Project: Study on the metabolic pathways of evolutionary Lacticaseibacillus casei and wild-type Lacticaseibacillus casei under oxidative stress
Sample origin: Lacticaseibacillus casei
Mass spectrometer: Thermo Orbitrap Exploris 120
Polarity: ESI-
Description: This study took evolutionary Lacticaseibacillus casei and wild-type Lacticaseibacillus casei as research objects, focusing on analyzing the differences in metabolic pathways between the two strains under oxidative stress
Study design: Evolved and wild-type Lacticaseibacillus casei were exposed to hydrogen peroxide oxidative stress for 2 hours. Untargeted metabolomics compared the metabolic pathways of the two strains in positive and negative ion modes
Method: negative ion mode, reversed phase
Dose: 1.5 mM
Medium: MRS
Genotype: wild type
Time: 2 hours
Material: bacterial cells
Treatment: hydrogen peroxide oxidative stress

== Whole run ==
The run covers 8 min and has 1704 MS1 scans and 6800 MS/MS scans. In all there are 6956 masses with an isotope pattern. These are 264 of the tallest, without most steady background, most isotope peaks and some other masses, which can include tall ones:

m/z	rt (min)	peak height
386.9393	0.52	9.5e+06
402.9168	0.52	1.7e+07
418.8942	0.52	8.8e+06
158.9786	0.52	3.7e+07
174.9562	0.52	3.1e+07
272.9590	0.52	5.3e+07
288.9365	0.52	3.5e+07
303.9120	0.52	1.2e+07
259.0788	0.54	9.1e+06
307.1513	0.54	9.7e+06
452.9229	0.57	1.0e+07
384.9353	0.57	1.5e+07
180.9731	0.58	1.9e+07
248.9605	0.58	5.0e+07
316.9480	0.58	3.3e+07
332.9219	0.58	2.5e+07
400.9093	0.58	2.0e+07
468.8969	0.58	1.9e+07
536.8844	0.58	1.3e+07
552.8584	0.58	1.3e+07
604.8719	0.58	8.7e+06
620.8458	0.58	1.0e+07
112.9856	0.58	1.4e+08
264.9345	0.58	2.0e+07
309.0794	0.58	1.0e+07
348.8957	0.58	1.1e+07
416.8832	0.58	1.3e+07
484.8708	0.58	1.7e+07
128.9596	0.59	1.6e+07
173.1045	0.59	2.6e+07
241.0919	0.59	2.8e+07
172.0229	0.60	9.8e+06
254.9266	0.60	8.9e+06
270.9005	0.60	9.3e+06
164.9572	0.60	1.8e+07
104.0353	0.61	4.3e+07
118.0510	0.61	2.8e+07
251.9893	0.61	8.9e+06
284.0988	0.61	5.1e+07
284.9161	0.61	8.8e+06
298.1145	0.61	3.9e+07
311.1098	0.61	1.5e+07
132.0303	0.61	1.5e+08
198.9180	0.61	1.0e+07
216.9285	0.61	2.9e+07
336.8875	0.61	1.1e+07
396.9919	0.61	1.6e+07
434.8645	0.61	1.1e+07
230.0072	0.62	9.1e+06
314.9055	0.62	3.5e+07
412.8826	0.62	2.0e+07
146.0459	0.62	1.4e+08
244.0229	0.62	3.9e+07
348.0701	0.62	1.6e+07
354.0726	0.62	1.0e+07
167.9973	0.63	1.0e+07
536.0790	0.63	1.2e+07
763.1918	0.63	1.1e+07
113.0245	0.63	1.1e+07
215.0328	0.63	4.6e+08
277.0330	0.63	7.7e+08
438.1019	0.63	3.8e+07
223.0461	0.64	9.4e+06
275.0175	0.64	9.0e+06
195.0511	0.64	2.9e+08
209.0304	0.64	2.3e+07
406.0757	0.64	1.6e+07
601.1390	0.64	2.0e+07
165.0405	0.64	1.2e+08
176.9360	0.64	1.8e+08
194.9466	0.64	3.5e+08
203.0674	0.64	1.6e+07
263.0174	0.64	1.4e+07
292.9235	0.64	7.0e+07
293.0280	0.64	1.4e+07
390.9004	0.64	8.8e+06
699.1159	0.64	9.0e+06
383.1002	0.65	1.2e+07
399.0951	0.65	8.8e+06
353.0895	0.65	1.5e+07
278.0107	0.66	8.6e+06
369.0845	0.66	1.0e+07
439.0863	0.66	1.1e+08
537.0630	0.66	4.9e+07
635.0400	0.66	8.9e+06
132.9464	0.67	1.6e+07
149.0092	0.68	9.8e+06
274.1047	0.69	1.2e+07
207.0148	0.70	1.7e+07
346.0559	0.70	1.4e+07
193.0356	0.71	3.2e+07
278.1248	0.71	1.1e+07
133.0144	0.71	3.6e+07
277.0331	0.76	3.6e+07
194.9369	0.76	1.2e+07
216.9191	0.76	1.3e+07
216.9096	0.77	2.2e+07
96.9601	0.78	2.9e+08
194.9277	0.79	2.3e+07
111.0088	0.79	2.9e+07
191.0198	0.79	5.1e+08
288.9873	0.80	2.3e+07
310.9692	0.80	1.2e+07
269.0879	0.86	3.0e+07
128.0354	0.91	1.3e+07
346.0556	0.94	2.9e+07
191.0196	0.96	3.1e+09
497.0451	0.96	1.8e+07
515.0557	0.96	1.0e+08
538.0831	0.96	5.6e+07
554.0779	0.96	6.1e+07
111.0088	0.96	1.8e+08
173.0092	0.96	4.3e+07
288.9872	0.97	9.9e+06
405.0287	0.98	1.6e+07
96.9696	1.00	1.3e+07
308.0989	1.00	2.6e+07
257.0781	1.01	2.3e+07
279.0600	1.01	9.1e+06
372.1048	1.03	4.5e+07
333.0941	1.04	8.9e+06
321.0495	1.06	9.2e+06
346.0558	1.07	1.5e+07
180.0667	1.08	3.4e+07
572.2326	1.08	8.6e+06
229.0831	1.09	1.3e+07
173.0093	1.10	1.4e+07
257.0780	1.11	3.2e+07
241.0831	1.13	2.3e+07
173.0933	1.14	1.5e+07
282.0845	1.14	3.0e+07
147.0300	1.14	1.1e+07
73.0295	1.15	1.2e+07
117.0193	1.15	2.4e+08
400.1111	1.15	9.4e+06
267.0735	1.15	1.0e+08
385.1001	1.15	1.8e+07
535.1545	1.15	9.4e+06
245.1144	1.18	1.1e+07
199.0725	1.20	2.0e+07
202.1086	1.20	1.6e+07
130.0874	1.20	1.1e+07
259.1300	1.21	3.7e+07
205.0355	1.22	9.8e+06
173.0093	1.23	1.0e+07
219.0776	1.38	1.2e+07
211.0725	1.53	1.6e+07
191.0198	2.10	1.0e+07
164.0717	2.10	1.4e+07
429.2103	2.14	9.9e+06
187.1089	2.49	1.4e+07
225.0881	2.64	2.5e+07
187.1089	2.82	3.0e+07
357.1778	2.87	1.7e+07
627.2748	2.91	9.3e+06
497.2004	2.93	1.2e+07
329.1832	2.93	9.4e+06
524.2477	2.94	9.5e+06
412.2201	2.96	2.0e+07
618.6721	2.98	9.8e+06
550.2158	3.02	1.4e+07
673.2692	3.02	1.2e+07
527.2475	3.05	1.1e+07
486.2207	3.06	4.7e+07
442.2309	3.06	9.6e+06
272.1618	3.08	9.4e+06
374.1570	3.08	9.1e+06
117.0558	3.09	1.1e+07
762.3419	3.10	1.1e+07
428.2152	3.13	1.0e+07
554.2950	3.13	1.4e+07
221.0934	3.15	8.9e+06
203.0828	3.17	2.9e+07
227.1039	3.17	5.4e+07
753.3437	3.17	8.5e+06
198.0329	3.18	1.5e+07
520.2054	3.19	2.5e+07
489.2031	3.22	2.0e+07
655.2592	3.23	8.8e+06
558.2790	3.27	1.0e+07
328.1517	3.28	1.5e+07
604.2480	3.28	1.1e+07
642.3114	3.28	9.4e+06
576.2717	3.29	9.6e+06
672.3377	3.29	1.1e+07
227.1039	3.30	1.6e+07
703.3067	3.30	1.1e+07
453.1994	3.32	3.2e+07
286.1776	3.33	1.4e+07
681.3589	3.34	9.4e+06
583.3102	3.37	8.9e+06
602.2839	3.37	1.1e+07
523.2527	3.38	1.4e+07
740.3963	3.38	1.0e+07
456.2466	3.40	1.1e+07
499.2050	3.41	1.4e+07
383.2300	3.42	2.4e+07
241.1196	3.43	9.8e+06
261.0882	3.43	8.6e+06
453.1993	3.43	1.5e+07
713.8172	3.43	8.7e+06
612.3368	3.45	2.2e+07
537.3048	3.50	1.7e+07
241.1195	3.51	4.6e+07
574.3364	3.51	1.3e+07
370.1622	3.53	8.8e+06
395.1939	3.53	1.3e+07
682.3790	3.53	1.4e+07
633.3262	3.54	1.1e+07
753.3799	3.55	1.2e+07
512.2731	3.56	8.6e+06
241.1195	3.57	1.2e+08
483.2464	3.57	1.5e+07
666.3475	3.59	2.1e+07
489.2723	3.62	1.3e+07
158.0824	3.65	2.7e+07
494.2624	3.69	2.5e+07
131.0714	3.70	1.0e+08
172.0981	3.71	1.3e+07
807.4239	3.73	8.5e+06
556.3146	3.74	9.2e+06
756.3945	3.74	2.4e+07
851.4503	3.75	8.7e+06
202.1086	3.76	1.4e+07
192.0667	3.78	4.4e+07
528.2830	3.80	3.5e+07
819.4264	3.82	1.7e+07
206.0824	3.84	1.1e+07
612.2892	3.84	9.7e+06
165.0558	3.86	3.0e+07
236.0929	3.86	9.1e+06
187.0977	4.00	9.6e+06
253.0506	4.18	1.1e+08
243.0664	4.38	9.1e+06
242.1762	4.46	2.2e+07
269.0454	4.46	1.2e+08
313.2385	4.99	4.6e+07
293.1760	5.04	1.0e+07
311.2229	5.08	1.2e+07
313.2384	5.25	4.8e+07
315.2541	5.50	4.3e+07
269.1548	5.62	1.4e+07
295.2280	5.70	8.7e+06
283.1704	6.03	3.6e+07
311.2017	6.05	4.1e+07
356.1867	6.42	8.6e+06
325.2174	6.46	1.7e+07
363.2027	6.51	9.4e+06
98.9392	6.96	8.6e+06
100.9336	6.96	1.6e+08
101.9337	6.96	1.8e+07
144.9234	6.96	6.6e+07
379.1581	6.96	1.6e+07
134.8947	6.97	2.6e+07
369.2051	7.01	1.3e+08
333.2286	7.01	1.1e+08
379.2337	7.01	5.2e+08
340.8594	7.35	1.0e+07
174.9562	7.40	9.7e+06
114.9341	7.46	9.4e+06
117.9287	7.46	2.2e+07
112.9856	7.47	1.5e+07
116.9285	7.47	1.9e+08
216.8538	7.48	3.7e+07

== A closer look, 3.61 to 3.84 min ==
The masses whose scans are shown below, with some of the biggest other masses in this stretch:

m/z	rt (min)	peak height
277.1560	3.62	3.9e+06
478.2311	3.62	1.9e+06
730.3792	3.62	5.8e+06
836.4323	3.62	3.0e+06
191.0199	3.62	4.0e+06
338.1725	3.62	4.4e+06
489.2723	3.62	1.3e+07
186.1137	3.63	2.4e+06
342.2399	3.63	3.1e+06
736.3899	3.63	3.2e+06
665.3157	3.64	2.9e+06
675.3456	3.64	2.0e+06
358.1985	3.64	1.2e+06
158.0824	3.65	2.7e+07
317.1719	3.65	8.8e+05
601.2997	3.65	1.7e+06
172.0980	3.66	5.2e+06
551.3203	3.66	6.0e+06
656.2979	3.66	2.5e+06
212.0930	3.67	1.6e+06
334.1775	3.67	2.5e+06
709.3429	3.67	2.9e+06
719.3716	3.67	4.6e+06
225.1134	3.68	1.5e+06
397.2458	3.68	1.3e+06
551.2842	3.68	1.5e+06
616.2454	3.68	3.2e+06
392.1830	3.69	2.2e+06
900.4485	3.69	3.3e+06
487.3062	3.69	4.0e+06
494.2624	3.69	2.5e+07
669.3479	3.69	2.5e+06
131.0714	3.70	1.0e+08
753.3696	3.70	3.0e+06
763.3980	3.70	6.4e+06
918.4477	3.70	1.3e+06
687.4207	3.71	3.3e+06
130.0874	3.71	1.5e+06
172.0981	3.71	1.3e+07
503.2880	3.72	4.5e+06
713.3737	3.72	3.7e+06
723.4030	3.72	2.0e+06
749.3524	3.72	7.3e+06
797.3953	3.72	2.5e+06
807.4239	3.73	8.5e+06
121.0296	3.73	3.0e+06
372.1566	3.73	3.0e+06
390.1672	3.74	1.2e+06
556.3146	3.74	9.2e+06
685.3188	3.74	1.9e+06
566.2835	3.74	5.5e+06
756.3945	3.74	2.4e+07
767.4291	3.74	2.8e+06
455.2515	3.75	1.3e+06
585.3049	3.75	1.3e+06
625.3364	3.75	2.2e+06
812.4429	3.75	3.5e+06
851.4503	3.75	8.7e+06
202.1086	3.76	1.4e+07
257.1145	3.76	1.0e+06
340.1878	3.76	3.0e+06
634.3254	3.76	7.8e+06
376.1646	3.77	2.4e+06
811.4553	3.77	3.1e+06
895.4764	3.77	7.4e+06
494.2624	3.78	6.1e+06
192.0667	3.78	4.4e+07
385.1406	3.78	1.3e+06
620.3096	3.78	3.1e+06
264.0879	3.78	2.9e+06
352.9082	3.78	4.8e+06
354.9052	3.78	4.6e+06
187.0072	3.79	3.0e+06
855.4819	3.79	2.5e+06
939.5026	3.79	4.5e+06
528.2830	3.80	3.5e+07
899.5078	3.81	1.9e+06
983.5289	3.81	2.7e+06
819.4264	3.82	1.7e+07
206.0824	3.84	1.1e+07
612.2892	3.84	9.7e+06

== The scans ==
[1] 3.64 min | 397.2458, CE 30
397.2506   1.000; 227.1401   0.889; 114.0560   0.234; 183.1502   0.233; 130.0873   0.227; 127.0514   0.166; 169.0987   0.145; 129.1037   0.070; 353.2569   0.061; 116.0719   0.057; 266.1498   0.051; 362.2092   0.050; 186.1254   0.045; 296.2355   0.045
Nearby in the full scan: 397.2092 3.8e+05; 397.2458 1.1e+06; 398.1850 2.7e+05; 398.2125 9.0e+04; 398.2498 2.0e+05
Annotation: Tentative formulas, best first: C19H33N4O5-, score 0.74. If right, neutral C19H34N4O5, [M-H]-. Assuming C19H33N4O5-: peaks explained: 362.2092 C19H28N3O4-, 353.2569 C18H33N4O3-, 227.1401 C11H19N2O3-, 186.1254 C8H16N3O2-, 183.1502 C10H19N2O-, 169.0987 C8H13N2O2-, 130.0873 C6H12NO2-, 129.1037 C6H13N2O-, 127.0514 C5H7N2O2-, 116.0719 C5H10NO2-, 114.0560 C5H8NO2-.

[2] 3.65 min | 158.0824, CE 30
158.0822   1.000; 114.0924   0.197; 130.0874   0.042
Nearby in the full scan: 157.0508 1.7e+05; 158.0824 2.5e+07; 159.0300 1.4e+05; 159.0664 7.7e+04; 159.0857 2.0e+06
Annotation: Likely formula C7H13NO3 ([M-H]-, ion C7H12NO3-).
Fragment ions: 114.0924: C6H12NO- loss of CO2; 130.0874: C6H12NO2- loss of CO; 158.0822: C7H12NO3- (precursor)
Chance of each structure for C7H13NO3 [M-H]-: 2-formamido-4-methylpentanoic acid, CC(C)CC(NC=O)C(=O)O, p=0.19; 2-formamido-3-methylpentanoic acid, CCC(C)C(NC=O)C(=O)O, p=0.10; 3-amino-5-methyl-2-oxohexanoic acid, CC(C)CC(N)C(=O)C(=O)O, p=0.09; 2-[formyl(methyl)amino]pentanoic acid, CCCC(C(=O)O)N(C)C=O, p=0.05; not listed, p=0.57

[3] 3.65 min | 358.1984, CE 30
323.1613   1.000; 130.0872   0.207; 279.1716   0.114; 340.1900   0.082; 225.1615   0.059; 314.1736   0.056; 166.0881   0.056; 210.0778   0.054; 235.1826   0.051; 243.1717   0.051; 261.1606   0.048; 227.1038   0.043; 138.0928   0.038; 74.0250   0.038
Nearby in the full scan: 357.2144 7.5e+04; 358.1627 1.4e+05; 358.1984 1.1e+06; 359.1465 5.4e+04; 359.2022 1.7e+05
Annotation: [M-H]- of C16H29N3O6; a weak lead is Asp-Ile-Leu, CCC(C)C(NC(=O)C(N)CC(=O)O)C(=O)NC(CC(C)C)C(=O)O or something close to it. Class: Polypeptides.
Fragment ions: 130.0872: C6H12NO2-; 166.0881: C9H12NO2- loss of C7H16N2O4; 210.0778: C10H12NO4- loss of C6H16N2O2; 225.1615: C12H21N2O2- loss of C4H7NO4; 227.1038: C10H15N2O4- loss of C6H13NO2; 235.1826: C14H23N2O- loss of C2H5NO5; 243.1717: C12H23N2O3- loss of C4H5NO3; 261.1606: C15H21N2O2-; 279.1716: C15H23N2O3- loss of CH5NO3; 323.1613: C16H23N2O5- loss of H2O + NH3
Chance of each structure for C16H29N3O6 [M-H]-: Asp-Ile-Leu, CCC(C)C(NC(=O)C(N)CC(=O)O)C(=O)NC(CC(C)C)C(=O)O, p=0.08; Asp-Ile-Ile, CCC(C)C(NC(=O)C(NC(=O)C(N)CC(=O)O)C(C)CC)C(=O)O, p=0.06; Asp-Leu-Ile, CCC(C)C(NC(=O)C(CC(C)C)NC(=O)C(N)CC(=O)O)C(=O)O, p=0.06; not listed, p=0.80

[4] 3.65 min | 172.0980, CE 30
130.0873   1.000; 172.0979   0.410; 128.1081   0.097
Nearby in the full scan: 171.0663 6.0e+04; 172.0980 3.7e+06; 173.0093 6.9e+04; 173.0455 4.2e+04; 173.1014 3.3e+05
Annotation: [M-H]- of C8H15NO3; a weak lead is N-acetyl-l-leucine, CC(=O)NC(CC(C)C)C(=O)O or something close to it. Class: Carboxylic acids and derivatives.
Fragment ions: 128.1081: C7H14NO- loss of CO2; 130.0873: C6H12NO2- loss of C2H2O; 172.0979: C8H14NO3- (precursor)

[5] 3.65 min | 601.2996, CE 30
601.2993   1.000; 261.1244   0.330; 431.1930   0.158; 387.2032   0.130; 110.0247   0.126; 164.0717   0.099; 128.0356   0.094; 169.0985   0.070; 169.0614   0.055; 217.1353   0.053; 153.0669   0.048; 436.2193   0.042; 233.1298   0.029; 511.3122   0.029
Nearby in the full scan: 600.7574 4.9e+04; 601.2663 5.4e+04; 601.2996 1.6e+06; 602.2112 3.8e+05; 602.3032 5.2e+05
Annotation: Ion formula C29H41N6O8-; adduct and structure open.
Fragment ions: 110.0247: C5H4NO2-; 128.0356: C5H6NO3-; 153.0669: C7H9N2O2-; 164.0717: C9H10NO2-; 169.0614: C7H9N2O3-; 169.0985: C8H13N2O2-; 217.1353: C13H17N2O-; 233.1298: C13H17N2O2-; 261.1244: C14H17N2O3-; 431.1930: C21H27N4O6- loss of C8H14N2O2; 436.2193: C20H30N5O6- loss of C9H11NO2; 601.2993: C29H41N6O8- (precursor)

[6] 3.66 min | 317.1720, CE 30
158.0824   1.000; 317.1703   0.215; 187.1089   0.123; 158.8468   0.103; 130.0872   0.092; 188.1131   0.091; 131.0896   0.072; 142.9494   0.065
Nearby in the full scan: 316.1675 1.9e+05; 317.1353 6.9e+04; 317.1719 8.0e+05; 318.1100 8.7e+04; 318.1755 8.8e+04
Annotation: Appears at about the same time as scan 2, and together they fit one molecule, C7H13NO3, as [M-H]- there and [2M-H]- here. The ion is then C14H25N2O6-.
Fragment ions: 130.0872: C6H12NO2- loss of C8H13NO4; 158.0824: C7H12NO3- loss of C7H13NO3; 187.1089: C8H15N2O3- loss of C6H10O3; 317.1703: C14H25N2O6- (precursor)

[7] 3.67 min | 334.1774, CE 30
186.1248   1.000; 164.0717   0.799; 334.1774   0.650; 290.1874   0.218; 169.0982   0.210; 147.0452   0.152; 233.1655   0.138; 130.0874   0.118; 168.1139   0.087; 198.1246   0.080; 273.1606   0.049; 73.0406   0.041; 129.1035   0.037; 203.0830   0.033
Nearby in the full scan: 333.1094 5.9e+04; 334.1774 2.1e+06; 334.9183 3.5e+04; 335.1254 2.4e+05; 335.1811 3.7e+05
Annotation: Ion formula C17H24N3O4-; adduct and structure open.
Fragment ions: 73.0406: C2H5N2O-; 130.0874: C6H12NO2-; 147.0452: C9H7O2- loss of C8H17N3O2; 164.0717: C9H10NO2- loss of C8H14N2O2; 168.1139: C8H14N3O- loss of C9H10O3; 169.0982: C8H13N2O2- loss of C9H11NO2; 186.1248: C8H16N3O2- loss of C9H8O2; 198.1246: C9H16N3O2- loss of C8H8O2; 233.1655: C14H21N2O- loss of C3H3NO3; 273.1606: C16H21N2O2- loss of CH3NO2; 290.1874: C16H24N3O2- loss of CO2; 334.1774: C17H24N3O4- (precursor)

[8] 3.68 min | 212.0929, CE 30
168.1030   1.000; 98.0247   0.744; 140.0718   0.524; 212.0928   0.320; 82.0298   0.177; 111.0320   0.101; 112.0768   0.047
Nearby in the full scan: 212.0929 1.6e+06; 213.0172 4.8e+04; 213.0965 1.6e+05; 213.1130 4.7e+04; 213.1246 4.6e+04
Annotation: Likely formula C10H15NO4 ([M-H]-, ion C10H14NO4-). Class: Carboxylic acids and derivatives.
Fragment ions: 82.0298: C4H4NO- loss of C6H10O3; 98.0247: C4H4NO2- loss of C6H10O2; 111.0320: C5H5NO2-•; 112.0768: C6H10NO- loss of C4H4O3; 140.0718: C7H10NO2- loss of C3H4O2; 168.1030: C9H14NO2- loss of CO2; 212.0928: C10H14NO4- (precursor)

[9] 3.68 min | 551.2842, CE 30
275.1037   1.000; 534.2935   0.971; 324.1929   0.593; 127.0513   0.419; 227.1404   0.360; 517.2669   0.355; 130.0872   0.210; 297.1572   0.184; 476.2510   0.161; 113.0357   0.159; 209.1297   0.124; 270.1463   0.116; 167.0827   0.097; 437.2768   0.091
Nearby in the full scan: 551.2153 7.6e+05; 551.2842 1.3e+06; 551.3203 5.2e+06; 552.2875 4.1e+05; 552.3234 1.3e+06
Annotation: Likely formula C25H40N6O8 ([M-H]-, ion C25H39N6O8-). A better scan would help confirm this. The spectrum may be mixed.
Fragment ions: 113.0357: C4H5N2O2-; 127.0513: C5H7N2O2-; 130.0872: C6H12NO2-; 167.0827: C8H11N2O2-; 209.1297: C11H17N2O2-; 227.1404: C11H19N2O3-; 270.1463: C12H20N3O4-; 275.1037: C14H15N2O4-; 297.1572: C13H21N4O4-; 324.1929: C16H26N3O4-; 437.2768: C22H37N4O5- loss of C3H2N2O3; 476.2510: C23H34N5O6- loss of C2H5NO2

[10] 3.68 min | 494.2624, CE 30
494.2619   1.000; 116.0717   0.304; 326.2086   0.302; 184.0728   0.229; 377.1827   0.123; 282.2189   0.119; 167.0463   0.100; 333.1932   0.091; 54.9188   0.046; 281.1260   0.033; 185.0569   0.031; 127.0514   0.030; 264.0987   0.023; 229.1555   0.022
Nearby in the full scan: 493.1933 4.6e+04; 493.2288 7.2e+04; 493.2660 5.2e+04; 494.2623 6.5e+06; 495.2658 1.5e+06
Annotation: Likely formula C23H37N5O7 ([M-H]-, ion C23H36N5O7-). Class: Polypeptides.
Fragment ions: 116.0717: C5H10NO2-; 127.0514: C5H7N2O2-; 167.0463: C7H7N2O3-; 184.0728: C7H10N3O3-; 185.0569: C7H9N2O4-; 229.1555: C11H21N2O3-; 264.0987: C12H14N3O4-; 281.1260: C12H17N4O4-; 282.2189: C15H28N3O2-; 326.2086: C16H28N3O4- loss of C7H8N2O3; 333.1932: C17H25N4O3- loss of C6H11NO4; 377.1827: C18H25N4O5- loss of C5H11NO2; 494.2619: C23H36N5O7- (precursor)

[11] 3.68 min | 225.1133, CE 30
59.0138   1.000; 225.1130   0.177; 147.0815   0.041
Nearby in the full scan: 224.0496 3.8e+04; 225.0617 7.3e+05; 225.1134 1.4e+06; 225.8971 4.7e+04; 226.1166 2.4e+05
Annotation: Likely formula C12H18O4 ([M-H]-, ion C12H17O4-).
Fragment ions: 59.0138: C2H3O2- loss of C10H14O2; 147.0815: C10H11O- loss of C2H6O3; 225.1130: C12H17O4- (precursor)
Chance of each structure for C12H18O4 [M-H]-: 12-hydroxyjasmonic acid, O=C(O)CC1CCC(=O)C1CC=CCCO, p=0.42; 4'-hydroxyjasmonic acid, CC(O)C=CCC1C(=O)CCC1CC(=O)O, p=0.06; not listed, p=0.52

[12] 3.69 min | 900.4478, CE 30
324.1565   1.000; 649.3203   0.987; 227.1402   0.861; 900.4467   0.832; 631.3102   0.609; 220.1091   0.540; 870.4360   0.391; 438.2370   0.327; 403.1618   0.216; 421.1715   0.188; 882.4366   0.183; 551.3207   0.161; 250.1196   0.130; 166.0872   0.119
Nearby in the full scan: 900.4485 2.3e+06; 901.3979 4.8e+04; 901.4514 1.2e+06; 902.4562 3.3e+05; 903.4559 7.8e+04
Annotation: Likely formula C42H63N9O13 ([M-H]-, ion C42H62N9O13-).
Fragment ions: 166.0872: C9H12NO2-; 220.1091: C11H14N3O2-; 227.1402: C11H19N2O3-; 250.1196: C12H16N3O3-; 324.1565: C15H22N3O5-; 551.3207: C26H43N6O7-; 649.3203: C30H45N6O10-; 870.4360: C41H60N9O12- loss of CH2O; 882.4366: C42H60N9O12- loss of H2O; 900.4467: C42H62N9O13- (precursor)

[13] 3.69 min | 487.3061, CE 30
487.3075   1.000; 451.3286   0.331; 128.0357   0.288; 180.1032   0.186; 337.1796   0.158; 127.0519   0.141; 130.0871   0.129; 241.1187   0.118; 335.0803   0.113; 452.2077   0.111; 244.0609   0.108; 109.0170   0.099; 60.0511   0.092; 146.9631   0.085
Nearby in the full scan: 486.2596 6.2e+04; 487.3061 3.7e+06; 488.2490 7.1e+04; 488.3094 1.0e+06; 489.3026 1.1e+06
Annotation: Tentative formulas, best first: C24H44ClN4O4-, score 0.08. Losses from the precursor: HCl to 451.3286. Small ions: 130.0871 C6H12NO2-, 128.0357 C5H6NO3-.

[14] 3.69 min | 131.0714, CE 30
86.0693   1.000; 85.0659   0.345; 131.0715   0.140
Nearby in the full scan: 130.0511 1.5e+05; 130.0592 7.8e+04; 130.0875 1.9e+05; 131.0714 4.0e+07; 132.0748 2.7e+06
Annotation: Ion formula C6H11O3-; adduct and structure open. Much of the strong signal is not assigned to this ion.

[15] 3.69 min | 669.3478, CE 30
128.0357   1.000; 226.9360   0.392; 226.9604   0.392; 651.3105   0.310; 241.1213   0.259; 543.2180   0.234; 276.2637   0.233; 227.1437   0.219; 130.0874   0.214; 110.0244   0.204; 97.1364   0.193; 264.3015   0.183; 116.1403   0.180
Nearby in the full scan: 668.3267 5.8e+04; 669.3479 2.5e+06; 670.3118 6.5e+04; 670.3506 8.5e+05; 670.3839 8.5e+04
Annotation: Small ions: 130.0874 C6H12NO2-, 128.0357 C5H6NO3-, 110.0244 C5H4NO2-.

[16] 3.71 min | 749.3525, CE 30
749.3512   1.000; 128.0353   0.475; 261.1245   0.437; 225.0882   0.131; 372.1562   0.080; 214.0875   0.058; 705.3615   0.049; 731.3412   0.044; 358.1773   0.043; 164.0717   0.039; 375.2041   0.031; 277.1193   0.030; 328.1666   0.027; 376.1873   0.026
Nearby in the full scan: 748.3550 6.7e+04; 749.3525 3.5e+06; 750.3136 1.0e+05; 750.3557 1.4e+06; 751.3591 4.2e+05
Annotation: Likely formula C38H50N6O10 ([M-H]-, ion C38H49N6O10-). Class: Carboxylic acids and derivatives.
Fragment ions: 128.0353: C5H6NO3-; 164.0717: C9H10NO2-; 214.0875: C13H12NO2-; 225.0882: C10H13N2O4-; 261.1245: C14H17N2O3-; 277.1193: C14H17N2O4-; 328.1666: C18H22N3O3-; 358.1773: C19H24N3O4-; 372.1562: C19H22N3O5-; 375.2041: C19H27N4O4-; 376.1873: C19H26N3O5-; 705.3615: C37H49N6O8- loss of CO2; 731.3412: C38H47N6O9- loss of H2O; 749.3512: C38H49N6O10- (precursor)
Chance of each structure for C38H50N6O10 [M-H]-: CC(C)C(NC(=O)C1CCCN1C(=O)C(N)Cc1ccc(O)cc1)C(=O)NC(CCC(=O)O)C(=O)N1CCCC1C(=O)NC(Cc1ccccc1)C(=O)O, p=0.47; CC(C)C(NC(=O)C(N)Cc1ccc(O)cc1)C(=O)N1CCCC1C(=O)NC(CCC(=O)O)C(=O)N1CCCC1C(=O)NC(Cc1ccccc1)C(=O)O, p=0.10; not listed, p=0.43

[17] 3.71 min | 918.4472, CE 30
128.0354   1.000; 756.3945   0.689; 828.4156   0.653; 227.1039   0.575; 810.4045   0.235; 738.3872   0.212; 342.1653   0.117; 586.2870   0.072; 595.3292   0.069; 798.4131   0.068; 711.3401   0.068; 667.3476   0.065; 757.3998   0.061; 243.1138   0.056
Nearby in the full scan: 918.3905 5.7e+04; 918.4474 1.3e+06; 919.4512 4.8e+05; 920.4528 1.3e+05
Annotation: Losses from the precursor: C6H10O5 to 756.3945. Small ions: 128.0354 C5H6NO3-.

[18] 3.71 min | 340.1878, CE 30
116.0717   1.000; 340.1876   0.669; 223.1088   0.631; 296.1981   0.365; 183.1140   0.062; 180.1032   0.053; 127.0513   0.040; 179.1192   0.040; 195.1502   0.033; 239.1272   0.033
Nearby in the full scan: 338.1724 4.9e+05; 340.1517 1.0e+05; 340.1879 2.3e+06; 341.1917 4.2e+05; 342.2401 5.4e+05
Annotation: Ion formula C16H26N3O5-; adduct and structure open.
Fragment ions: 116.0717: C5H10NO2-; 127.0513: C5H7N2O2-; 180.1032: C10H14NO2- loss of C6H12N2O3; 183.1140: C9H15N2O2- loss of C7H11NO3; 223.1088: C11H15N2O3- loss of C5H11NO2; 296.1981: C15H26N3O3- loss of CO2; 340.1876: C16H26N3O5- (precursor)

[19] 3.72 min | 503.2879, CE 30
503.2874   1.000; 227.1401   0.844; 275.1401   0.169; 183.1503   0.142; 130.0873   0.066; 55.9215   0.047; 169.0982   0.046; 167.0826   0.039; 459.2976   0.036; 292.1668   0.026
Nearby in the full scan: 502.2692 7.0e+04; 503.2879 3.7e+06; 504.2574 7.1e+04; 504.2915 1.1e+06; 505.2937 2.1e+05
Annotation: Ion formula C26H39N4O6-; adduct and structure open.
Fragment ions: 130.0873: C6H12NO2-; 167.0826: C8H11N2O2-; 169.0982: C8H13N2O2-; 183.1503: C10H19N2O-; 227.1401: C11H19N2O3-; 275.1401: C15H19N2O3-; 459.2976: C25H39N4O4- loss of CO2; 503.2874: C26H39N4O6- (precursor)

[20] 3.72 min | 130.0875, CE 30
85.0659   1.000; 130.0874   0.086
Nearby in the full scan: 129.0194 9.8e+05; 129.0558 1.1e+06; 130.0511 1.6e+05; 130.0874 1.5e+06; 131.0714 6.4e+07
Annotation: Ion formula C6H12NO2-; adduct and structure open.
Fragment ions: 85.0659: C5H9O- loss of CH3NO; 130.0874: C6H12NO2- (precursor)

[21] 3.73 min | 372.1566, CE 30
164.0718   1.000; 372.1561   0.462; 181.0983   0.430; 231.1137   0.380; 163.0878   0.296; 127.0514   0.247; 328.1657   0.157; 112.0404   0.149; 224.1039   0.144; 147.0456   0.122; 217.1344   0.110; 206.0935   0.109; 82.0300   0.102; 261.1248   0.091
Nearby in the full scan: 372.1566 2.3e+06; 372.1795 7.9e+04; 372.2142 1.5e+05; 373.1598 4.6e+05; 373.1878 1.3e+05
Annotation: Elutes with scan 16, whose fragments include this mass, so it may be a piece formed before the scan. Without that clue: Likely formula C19H23N3O5 ([M-H]-, ion C19H22N3O5-).
Fragment ions: 82.0300: C4H4NO-; 112.0404: C5H6NO2-; 127.0514: C5H7N2O2-; 147.0456: C9H7O2-; 163.0878: C9H11N2O-; 164.0718: C9H10NO2-; 181.0983: C9H13N2O2- loss of C10H9NO3; 206.0935: C10H12N3O2- loss of C9H10O3; 217.1344: C13H17N2O- loss of C6H5NO4; 224.1039: C10H14N3O3- loss of C9H8O2; 231.1137: C13H15N2O2- loss of C6H7NO3; 261.1248: C14H17N2O3- loss of C5H5NO2; 372.1561: C19H22N3O5- (precursor)
Chance of each structure for C19H23N3O5 [M-H]-: O=C1CCC(C(=O)N2CCCC2C(=O)NC(Cc2ccccc2)C(=O)O)N1 (in silico), p=0.21; not listed, p=0.79

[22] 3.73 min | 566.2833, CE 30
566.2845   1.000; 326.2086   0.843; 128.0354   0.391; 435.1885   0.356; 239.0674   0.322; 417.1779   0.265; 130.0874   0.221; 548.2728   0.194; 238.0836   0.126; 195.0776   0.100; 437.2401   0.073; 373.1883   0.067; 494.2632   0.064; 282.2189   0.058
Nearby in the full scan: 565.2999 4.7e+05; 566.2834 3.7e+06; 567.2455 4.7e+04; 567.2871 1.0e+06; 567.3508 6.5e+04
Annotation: Likely formula C26H41N5O9 ([M-H]-, ion C26H40N5O9-).
Fragment ions: 128.0354: C5H6NO3-; 130.0874: C6H12NO2-; 195.0776: C9H11N2O3-; 238.0836: C10H12N3O4-; 239.0674: C10H11N2O5-; 282.2189: C15H28N3O2-; 326.2086: C16H28N3O4-; 373.1883: C19H25N4O4- loss of C7H15NO5; 417.1779: C20H25N4O6- loss of C6H15NO3; 435.1885: C20H27N4O7- loss of C6H13NO2; 437.2401: C21H33N4O6- loss of C5H7NO3; 494.2632: C23H36N5O7- loss of C3H4O2; 548.2728: C26H38N5O8- loss of H2O; 566.2845: C26H40N5O9- (precursor)

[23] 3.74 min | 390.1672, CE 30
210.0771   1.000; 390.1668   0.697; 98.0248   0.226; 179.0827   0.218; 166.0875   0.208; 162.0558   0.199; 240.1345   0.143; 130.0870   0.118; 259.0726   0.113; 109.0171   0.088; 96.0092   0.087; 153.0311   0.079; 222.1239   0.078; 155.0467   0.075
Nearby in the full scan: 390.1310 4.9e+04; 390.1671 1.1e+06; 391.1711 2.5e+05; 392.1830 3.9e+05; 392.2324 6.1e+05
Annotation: Ion formula probably C19H24N3O6-.
Fragment ions: 96.0092: C4H2NO2-; 98.0248: C4H4NO2-; 130.0870: C6H12NO2-; 153.0311: C6H5N2O3-; 155.0467: C6H7N2O3-; 162.0558: C9H8NO2-; 166.0875: C9H12NO2-; 179.0827: C9H11N2O2-; 210.0771: C10H12NO4- loss of C9H12N2O2; 222.1239: C11H16N3O2- loss of C8H8O4; 240.1345: C11H18N3O3- loss of C8H6O3; 259.0726: C13H11N2O4- loss of C6H13NO2; 390.1668: C19H24N3O6- (precursor)

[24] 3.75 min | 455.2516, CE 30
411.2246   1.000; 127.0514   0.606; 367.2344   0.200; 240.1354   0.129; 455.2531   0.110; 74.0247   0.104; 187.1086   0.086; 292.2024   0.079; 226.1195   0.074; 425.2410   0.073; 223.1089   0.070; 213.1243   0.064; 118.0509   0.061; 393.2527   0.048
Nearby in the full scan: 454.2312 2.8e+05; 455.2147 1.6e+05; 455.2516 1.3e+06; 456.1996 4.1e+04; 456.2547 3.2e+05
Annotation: Likely formula C21H36N4O7 ([M-H]-, ion C21H35N4O7-).
Fragment ions: 74.0247: C2H4NO2-; 118.0509: C4H8NO3-; 127.0514: C5H7N2O2-; 187.1086: C8H15N2O3-; 213.1243: C10H17N2O3-; 223.1089: C11H15N2O3-; 226.1195: C10H16N3O3-; 240.1354: C11H18N3O3-; 292.2024: C16H26N3O2- loss of C5H9NO5; 367.2344: C18H31N4O4- loss of C3H4O3; 411.2246: C19H31N4O6- loss of C2H4O; 425.2410: C20H33N4O6- loss of CH2O; 455.2531: C21H35N4O7- (precursor)

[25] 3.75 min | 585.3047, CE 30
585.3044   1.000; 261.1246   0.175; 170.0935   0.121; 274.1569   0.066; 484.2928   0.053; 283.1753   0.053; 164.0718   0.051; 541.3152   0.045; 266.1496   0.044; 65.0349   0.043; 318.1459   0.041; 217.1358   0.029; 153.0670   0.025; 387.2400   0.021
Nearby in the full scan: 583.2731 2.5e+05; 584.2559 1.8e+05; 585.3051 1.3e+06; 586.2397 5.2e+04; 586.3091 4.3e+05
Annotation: Likely formula C29H42N6O7 ([M-H]-, ion C29H41N6O7-). Class: Polypeptides.
Fragment ions: 153.0670: C7H9N2O2-; 164.0718: C9H10NO2-; 170.0935: C7H12N3O2-; 261.1246: C14H17N2O3-; 266.1496: C11H18N6O2-•; 274.1569: C15H20N3O2-; 318.1459: C16H20N3O4-; 484.2928: C26H38N5O4- loss of C3H3NO3; 541.3152: C28H41N6O5- loss of CO2; 585.3044: C29H41N6O7- (precursor)
Chance of each structure for C29H42N6O7 [M-H]-: CC(C)CC(NC(=O)C1CCCN1C(=O)CN)C(=O)NCC(=O)N1CCCC1C(=O)NC(Cc1ccccc1)C(=O)O (in silico), p=0.07; CCC(C)C(NC(=O)C1CCCN1C(=O)CN)C(=O)NCC(=O)N1CCCC1C(=O)NC(Cc1ccccc1)C(=O)O (in silico), p=0.05; not listed, p=0.88

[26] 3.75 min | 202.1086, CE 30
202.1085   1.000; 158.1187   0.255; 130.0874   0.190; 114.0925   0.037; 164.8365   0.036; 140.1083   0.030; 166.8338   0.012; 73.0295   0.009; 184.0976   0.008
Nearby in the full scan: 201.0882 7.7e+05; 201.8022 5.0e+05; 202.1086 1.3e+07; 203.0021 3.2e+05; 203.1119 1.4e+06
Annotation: Likely formula C9H17NO4 ([M-H]-, ion C9H16NO4-). Class: Carboxylic acids and derivatives.
Fragment ions: 114.0925: C6H12NO- loss of C3H4O3; 130.0874: C6H12NO2- loss of C3H4O2; 140.1083: C8H14NO- loss of CH2O3; 158.1187: C8H16NO2- loss of CO2; 202.1085: C9H16NO4- (precursor)
Chance of each structure for C9H17NO4 [M-H]-: N-Lactoyl-leucine (N-Lac-Leu), CC(C)CC(NC(=O)C(C)O)C(=O)O, p=0.24; N-Lactoyl-isoleucine (N-Lac-Ile), CCC(C)C(NC(=O)C(C)O)C(=O)O (in silico), p=0.04; not listed, p=0.72

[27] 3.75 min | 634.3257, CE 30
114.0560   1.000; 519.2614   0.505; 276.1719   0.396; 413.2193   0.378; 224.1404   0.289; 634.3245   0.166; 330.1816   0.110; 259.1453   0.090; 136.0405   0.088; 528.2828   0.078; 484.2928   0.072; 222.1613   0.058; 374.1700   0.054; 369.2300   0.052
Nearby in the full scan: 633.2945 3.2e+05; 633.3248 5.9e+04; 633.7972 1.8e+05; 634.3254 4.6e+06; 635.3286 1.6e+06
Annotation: Likely formula C34H45N5O7 ([M-H]-, ion C34H44N5O7-).
Fragment ions: 114.0560: C5H8NO2-; 136.0405: C7H6NO2-; 222.1613: C12H20N3O-; 224.1404: C11H18N3O2-; 259.1453: C15H19N2O2-; 276.1719: C15H22N3O2-; 330.1816: C18H24N3O3-; 369.2300: C21H29N4O2-; 413.2193: C22H29N4O4-; 484.2928: C26H38N5O4- loss of C8H6O3; 519.2614: C29H35N4O5- loss of C5H9NO2; 528.2828: C27H38N5O6- loss of C7H6O; 634.3245: C34H44N5O7- (precursor)

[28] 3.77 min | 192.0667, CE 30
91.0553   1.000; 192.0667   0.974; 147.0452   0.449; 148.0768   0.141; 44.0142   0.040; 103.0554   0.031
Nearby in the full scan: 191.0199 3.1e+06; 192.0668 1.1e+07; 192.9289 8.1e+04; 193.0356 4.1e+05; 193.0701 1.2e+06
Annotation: Ion formula C10H10NO3-; adduct and structure open.
Fragment ions: 44.0142: CH2NO- loss of C9H8O2; 91.0553: C7H7- loss of C3H3NO3; 147.0452: C9H7O2- loss of CH3NO; 148.0768: C9H10NO- loss of CO2; 192.0667: C10H10NO3- (precursor)

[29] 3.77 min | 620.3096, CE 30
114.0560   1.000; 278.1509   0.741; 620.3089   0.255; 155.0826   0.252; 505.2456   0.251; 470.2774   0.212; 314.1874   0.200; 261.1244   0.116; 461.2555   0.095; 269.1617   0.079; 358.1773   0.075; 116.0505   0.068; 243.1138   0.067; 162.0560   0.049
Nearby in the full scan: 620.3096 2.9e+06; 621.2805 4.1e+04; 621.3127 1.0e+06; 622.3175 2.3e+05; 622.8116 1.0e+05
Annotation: Likely formula C33H43N5O7 ([M-H]-, ion C33H42N5O7-).
Fragment ions: 114.0560: C5H8NO2-; 116.0505: C8H6N-; 155.0826: C7H11N2O2-; 162.0560: C9H8NO2-; 243.1138: C14H15N2O2-; 261.1244: C14H17N2O3-; 269.1617: C12H21N4O3-; 278.1509: C14H20N3O3-; 314.1874: C18H24N3O2-; 358.1773: C19H24N3O4-; 470.2774: C25H36N5O4- loss of C8H6O3; 505.2456: C28H33N4O5- loss of C5H9NO2; 620.3089: C33H42N5O7- (precursor)
Chance of each structure for C33H43N5O7 [M-H]-: CC(C)C(N)C(=O)NC(Cc1ccc(O)cc1)C(=O)N1CCCC1C(=O)NC(Cc1ccccc1)C(=O)N1CCCC1C(=O)O (in silico), p=0.17; CC(C)C(NC(=O)C(N)Cc1ccc(O)cc1)C(=O)N1CCCC1C(=O)NC(Cc1ccccc1)C(=O)N1CCCC1C(=O)O, p=0.06; not listed, p=0.77

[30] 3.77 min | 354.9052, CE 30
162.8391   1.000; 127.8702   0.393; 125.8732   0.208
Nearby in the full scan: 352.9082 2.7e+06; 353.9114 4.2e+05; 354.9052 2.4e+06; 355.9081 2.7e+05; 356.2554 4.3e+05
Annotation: Likely inorganic or metal-containing ion.

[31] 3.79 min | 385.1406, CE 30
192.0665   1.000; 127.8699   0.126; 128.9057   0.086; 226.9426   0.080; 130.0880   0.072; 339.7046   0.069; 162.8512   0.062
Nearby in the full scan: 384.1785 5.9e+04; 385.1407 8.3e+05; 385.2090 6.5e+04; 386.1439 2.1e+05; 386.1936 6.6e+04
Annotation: Ion formula probably C20H21N2O6-.
Fragment ions: 130.0880: C6H12NO2-; 192.0665: C10H10NO3- loss of C10H11NO3

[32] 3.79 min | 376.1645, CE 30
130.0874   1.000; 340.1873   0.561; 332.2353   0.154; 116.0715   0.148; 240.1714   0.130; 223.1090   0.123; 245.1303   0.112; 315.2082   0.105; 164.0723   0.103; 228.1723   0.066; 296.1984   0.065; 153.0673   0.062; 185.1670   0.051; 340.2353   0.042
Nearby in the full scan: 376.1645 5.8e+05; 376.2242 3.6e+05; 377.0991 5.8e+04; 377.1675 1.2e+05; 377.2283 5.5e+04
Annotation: Likely formula C16H27N3O5 ([M+Cl]-, ion C16H27ClN3O5-). Another ion of the same compound would help confirm this.
Fragment ions: 116.0715: C5H10NO2-; 130.0874: C6H12NO2-; 153.0673: C7H9N2O2-; 164.0723: C9H10NO2-; 223.1090: C11H15N2O3- loss of C5H12ClNO2; 228.1723: C11H22N3O2- loss of C5H5ClO3; 240.1714: C12H22N3O2- loss of C4H5ClO3; 245.1303: C14H17N2O2-; 296.1984: C15H26N3O3- loss of CHClO2; 340.1873: C16H26N3O5- loss of HCl

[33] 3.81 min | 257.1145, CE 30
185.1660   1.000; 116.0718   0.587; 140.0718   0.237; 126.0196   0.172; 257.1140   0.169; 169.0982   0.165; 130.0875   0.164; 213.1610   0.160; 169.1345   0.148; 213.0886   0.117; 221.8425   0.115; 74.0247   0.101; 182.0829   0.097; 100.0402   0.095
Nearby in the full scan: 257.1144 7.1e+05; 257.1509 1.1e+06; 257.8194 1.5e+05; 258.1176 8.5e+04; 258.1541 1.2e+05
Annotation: Likely formula C11H18N2O5 ([M-H]-, ion C11H17N2O5-). Class: Carboxylic acids and derivatives. A better scan would help confirm this. The spectrum may be mixed.
Fragment ions: 74.0247: C2H4NO2- loss of C9H13NO3; 100.0402: C4H6NO2- loss of C7H11NO3; 116.0718: C5H10NO2- loss of C6H7NO3; 126.0196: C5H4NO3- loss of C6H13NO2; 130.0875: C6H12NO2- loss of C5H5NO3; 140.0718: C7H10NO2- loss of C4H7NO3; 169.0982: C8H13N2O2- loss of C3H4O3; 169.1345: C9H17N2O- loss of C2O4; 182.0829: C9H12NO3- loss of C2H5NO2; 213.0886: C9H13N2O4- loss of C2H4O; 257.1140: C11H17N2O5- (precursor)

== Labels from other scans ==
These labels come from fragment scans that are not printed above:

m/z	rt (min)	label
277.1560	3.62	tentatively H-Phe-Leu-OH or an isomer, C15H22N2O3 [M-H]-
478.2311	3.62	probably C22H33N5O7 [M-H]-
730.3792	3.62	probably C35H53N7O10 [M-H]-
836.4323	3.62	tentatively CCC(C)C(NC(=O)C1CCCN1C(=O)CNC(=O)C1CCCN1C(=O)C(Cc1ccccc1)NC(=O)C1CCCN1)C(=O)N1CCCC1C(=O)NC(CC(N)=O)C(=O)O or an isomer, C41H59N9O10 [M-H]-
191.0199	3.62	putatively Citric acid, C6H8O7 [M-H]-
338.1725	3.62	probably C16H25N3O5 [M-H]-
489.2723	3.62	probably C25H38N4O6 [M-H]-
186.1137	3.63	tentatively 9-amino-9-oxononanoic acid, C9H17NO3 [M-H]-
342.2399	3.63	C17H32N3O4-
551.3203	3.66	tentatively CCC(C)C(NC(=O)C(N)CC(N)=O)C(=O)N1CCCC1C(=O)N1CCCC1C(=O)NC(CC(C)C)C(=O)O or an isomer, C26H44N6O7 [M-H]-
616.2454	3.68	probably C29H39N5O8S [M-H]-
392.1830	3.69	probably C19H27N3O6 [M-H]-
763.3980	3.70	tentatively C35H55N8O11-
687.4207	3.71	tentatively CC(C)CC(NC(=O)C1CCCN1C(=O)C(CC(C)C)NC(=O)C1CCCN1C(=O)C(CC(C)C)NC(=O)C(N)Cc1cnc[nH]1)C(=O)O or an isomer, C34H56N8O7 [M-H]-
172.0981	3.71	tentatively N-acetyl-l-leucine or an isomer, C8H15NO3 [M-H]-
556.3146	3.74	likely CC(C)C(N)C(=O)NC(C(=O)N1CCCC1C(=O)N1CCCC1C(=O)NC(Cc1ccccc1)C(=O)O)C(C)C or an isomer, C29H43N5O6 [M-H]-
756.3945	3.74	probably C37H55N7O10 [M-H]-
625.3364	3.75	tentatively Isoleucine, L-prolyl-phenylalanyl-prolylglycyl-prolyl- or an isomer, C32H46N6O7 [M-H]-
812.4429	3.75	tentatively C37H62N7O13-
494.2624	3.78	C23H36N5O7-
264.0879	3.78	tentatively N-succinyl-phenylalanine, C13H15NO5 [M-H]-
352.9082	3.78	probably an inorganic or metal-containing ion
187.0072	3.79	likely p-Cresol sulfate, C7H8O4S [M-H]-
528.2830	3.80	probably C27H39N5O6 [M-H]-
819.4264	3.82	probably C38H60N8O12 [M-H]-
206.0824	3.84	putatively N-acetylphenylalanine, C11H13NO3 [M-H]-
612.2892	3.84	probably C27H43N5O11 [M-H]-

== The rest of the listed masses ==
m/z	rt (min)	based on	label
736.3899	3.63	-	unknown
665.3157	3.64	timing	probably [M+CF3COO]- of the molecule that gives 551.3203 (C26H44N6O7)
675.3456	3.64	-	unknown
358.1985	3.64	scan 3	tentatively Asp-Ile-Leu or an isomer, C16H29N3O6 [M-H]-
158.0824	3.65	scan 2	probably C7H13NO3 [M-H]-
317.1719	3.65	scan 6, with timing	probably [2M-H]- of the molecule that gives 158.0824 (C7H13NO3)
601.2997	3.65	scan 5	C29H41N6O8-
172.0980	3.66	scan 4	tentatively N-acetyl-l-leucine or an isomer, C8H15NO3 [M-H]-
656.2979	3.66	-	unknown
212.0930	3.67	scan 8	probably C10H15NO4 [M-H]-
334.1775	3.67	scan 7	C17H24N3O4-
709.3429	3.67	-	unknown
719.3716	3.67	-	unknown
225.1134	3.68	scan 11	probably C12H18O4 [M-H]-
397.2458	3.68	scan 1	unknown
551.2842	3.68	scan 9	probably C25H40N6O8 [M-H]- (the spectrum may be mixed)
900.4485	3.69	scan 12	probably C42H63N9O13 [M-H]-
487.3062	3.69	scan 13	unknown
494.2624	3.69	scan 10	probably C23H37N5O7 [M-H]-
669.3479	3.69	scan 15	unknown
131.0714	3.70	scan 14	probably C6H11O3- (the spectrum may be mixed)
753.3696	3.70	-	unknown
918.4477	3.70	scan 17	unknown
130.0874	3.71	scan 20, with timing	C6H12NO2-, probably an in-source fragment of the molecule that gives 390.1672 (tentatively C19H24N3O6-)
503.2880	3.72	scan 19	C26H39N4O6-
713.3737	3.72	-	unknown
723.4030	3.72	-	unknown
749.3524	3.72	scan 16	probably C38H50N6O10 [M-H]-
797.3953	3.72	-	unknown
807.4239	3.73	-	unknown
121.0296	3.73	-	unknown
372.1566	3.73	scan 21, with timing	C19H22N3O5-, probably an in-source fragment of the molecule that gives 749.3524 (C38H50N6O10)
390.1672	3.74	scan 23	tentatively C19H24N3O6-
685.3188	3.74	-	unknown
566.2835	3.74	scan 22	probably C26H41N5O9 [M-H]-
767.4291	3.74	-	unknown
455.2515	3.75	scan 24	probably C21H36N4O7 [M-H]-
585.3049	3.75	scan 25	probably C29H42N6O7 [M-H]-
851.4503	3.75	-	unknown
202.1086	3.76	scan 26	probably C9H17NO4 [M-H]-
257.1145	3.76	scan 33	probably C11H18N2O5 [M-H]- (the spectrum may be mixed)
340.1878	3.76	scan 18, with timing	probably [M-H]- of the molecule that gives 376.1646 (C16H27N3O5)
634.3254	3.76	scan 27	probably C34H45N5O7 [M-H]-
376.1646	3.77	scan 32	probably C16H27N3O5 [M+Cl]-
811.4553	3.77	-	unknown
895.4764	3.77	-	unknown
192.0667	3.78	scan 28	C10H10NO3-
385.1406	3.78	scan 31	tentatively C20H21N2O6-
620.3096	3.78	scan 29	probably C33H43N5O7 [M-H]-
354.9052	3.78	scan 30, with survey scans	probably an isotope peak of 352.9082
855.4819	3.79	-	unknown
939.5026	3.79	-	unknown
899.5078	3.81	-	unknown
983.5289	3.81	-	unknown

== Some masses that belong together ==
- At 3.65 min, 2 masses probably come from one molecule, C7H13NO3: 158.0824 [M-H]- and 317.1719 [2M-H]-.
- At 3.66 min, 2 masses probably come from one molecule, tentatively CCC(C)C(NC(=O)C(N)CC(N)=O)C(=O)N1CCCC1C(=O)N1CCCC1C(=O)NC(CC(C)C)C(=O)O or an isomer (C26H44N6O7): 551.3203 [M-H]- and 665.3157 [M+CF3COO]-.
- At 3.72 min, 2 masses probably come from one molecule, C38H50N6O10: 749.3524 [M-H]- and 372.1566 fragment.
- At 3.77 min, 2 masses probably come from one molecule, C16H27N3O5: 376.1646 [M+Cl]- and 340.1878 [M-H]-.